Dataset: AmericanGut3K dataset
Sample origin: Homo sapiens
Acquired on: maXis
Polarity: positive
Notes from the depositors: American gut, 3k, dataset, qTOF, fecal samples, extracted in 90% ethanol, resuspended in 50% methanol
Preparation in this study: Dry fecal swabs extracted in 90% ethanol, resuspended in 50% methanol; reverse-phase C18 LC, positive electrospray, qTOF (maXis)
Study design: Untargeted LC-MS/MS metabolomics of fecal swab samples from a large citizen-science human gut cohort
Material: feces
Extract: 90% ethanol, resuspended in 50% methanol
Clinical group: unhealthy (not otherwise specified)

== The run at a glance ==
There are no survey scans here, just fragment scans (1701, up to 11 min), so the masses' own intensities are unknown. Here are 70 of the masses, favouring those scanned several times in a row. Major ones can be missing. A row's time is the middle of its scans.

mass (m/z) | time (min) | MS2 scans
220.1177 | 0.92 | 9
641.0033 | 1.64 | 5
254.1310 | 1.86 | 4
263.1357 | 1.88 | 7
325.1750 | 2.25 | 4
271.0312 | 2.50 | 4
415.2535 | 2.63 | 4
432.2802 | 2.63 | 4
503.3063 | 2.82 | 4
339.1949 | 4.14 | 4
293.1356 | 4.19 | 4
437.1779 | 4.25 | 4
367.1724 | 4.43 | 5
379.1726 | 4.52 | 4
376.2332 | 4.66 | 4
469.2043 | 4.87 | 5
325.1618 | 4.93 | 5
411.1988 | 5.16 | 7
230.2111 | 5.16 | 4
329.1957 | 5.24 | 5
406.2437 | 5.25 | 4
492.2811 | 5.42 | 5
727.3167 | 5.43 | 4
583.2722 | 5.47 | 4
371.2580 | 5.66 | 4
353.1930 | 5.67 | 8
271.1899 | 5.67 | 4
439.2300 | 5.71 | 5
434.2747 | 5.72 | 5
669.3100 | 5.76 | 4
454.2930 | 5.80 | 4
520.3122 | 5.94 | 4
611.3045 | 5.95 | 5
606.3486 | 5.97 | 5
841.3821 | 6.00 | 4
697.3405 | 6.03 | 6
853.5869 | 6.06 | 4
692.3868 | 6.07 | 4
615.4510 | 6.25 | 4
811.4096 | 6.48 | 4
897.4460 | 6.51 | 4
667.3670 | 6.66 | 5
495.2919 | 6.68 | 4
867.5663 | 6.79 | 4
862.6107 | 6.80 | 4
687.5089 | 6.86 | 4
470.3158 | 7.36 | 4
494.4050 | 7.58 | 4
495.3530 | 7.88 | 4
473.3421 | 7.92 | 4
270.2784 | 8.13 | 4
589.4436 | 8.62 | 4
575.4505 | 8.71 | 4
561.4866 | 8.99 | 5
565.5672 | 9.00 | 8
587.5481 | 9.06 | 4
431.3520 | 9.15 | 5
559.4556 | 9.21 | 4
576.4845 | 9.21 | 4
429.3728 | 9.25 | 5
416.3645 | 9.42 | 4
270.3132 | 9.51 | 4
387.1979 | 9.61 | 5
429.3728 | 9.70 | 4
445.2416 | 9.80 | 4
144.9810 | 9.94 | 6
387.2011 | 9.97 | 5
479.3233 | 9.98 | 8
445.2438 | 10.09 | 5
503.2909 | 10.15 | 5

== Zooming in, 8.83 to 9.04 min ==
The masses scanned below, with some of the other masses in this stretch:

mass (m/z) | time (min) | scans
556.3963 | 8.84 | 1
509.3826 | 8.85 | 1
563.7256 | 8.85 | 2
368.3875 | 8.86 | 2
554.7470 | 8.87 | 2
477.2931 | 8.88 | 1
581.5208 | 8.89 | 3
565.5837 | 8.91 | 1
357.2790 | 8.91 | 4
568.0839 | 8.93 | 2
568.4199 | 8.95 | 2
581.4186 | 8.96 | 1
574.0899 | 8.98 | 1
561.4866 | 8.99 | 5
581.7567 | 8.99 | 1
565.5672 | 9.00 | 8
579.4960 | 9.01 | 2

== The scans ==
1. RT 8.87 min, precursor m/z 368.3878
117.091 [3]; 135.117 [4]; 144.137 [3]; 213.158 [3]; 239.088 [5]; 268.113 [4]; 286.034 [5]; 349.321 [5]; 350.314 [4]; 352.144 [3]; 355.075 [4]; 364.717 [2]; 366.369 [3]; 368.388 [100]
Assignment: Best ion formula, uncertain: C24H50NO+. This scan alone may not settle the call.

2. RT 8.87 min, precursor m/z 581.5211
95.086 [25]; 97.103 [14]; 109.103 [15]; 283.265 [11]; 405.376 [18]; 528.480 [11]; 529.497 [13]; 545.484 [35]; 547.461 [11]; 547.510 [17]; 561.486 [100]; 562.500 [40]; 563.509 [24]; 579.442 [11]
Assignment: Precursor loses H2O to 563.509. Small ions: 95.086 C7H11+.

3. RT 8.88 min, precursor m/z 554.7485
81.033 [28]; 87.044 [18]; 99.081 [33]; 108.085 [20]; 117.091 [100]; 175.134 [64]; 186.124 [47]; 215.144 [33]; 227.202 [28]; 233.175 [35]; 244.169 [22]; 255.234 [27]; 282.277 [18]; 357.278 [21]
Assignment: Small ions: 117.091 C6H13O2+, 99.081 C6H11O+, 87.044 C4H7O2+.

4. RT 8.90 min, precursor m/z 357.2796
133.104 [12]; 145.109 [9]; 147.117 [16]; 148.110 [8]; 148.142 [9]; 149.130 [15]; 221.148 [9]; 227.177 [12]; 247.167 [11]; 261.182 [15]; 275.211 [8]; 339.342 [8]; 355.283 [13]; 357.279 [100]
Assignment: Best ion formula, uncertain: C24H37O2+.

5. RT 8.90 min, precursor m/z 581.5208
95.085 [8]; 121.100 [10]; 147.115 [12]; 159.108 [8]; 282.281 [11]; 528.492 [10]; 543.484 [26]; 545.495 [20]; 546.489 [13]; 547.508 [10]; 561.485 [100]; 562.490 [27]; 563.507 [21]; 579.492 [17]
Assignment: Precursor loses H2O to 563.507. Small ions: 95.085 C7H11+.

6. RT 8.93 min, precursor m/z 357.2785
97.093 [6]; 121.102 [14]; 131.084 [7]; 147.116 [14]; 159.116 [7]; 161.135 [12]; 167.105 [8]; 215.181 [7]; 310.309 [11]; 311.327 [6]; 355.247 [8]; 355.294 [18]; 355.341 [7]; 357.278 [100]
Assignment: Peaks explained: 167.105 C10H15O2+, 159.116 C12H15+, 147.116 C11H15+. Best ion formula, uncertain: C24H37O2+.

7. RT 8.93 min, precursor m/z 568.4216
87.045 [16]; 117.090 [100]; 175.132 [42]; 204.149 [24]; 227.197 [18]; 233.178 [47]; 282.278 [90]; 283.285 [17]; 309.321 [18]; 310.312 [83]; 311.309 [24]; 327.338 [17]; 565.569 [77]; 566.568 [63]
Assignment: Best ion formula, uncertain: C32H58NO7+. This scan alone may not settle the call.

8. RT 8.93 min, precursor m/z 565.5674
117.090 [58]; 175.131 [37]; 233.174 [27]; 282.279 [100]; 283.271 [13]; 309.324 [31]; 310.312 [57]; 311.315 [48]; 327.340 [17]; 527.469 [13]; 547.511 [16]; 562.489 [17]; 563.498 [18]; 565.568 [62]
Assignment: Best ion formula, uncertain: C36H73N2O2+. This scan alone may not settle the call.

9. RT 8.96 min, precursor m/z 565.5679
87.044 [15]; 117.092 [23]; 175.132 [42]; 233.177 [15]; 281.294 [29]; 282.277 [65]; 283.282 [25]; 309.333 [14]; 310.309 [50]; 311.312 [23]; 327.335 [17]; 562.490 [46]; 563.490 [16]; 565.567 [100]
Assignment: Best ion formula, uncertain: C36H73N2O2+. This scan alone may not settle the call.

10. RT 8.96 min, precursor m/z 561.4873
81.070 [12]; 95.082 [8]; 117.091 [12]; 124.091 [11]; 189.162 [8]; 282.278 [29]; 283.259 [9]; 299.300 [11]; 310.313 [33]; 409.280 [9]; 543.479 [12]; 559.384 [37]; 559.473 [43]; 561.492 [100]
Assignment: Small ions: 81.070 C6H9+.

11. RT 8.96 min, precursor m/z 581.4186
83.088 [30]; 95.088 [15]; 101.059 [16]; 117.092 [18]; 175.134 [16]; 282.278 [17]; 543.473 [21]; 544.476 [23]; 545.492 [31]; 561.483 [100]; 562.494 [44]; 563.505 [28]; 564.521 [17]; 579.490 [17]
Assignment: Best ion formula, uncertain: C35H58NaO5+. Another ion of the same compound would help confirm this. Some main peaks are unassigned, so the spectrum may be mixed.

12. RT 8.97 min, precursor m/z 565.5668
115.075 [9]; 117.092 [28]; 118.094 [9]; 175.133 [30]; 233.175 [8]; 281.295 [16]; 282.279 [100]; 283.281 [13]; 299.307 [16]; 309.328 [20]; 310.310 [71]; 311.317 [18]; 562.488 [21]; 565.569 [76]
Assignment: Peaks explained: 310.310 C20H40NO+, 299.307 C18H39N2O+, 282.279 C18H36NO+. Likely N-[2-(hexadecanoylamino)ethyl]octadecanamide, CCCCCCCCCCCCCCCCCC(=O)NCCNC(=O)CCCCCCCCCCCCCCC or a close isomer (C36H72N2O2, [M+H]+). (p = 0.75) Class: Fatty Acyls.

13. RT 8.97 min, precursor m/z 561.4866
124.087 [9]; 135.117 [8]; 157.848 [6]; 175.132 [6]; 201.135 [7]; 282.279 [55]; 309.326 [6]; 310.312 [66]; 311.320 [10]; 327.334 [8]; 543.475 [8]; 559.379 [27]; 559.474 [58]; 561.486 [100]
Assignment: Precursor loses H2O to 543.475. Best ion formula, uncertain: C36H65O4+. This scan alone may not settle the call.

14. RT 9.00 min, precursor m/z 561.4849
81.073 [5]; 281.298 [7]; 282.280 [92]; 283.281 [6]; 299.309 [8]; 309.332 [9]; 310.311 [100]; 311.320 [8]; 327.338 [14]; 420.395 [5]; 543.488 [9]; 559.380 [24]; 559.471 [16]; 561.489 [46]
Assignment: Best ion formula, uncertain: C36H65O4+. This scan alone may not settle the call. Some main peaks are unassigned, so the spectrum may be mixed.

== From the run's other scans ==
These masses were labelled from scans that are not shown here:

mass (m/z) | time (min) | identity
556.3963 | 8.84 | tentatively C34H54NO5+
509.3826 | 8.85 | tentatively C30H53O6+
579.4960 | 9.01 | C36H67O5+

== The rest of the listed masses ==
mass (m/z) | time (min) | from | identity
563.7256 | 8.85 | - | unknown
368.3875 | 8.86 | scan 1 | tentatively C24H50NO+
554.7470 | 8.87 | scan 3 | unknown
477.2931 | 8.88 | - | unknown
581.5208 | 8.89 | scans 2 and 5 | unknown
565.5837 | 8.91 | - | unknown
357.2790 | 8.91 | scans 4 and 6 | tentatively C24H37O2+
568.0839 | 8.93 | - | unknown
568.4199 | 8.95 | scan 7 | tentatively C32H58NO7+
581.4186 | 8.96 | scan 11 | tentatively C35H58NaO5+ (the spectrum may be mixed)
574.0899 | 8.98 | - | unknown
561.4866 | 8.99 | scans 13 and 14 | tentatively C36H65O4+
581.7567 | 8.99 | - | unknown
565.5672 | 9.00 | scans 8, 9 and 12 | likely N-[2-(hexadecanoylamino)ethyl]octadecanamide or an isomer, C36H72N2O2 [M+H]+, usually a lab contaminant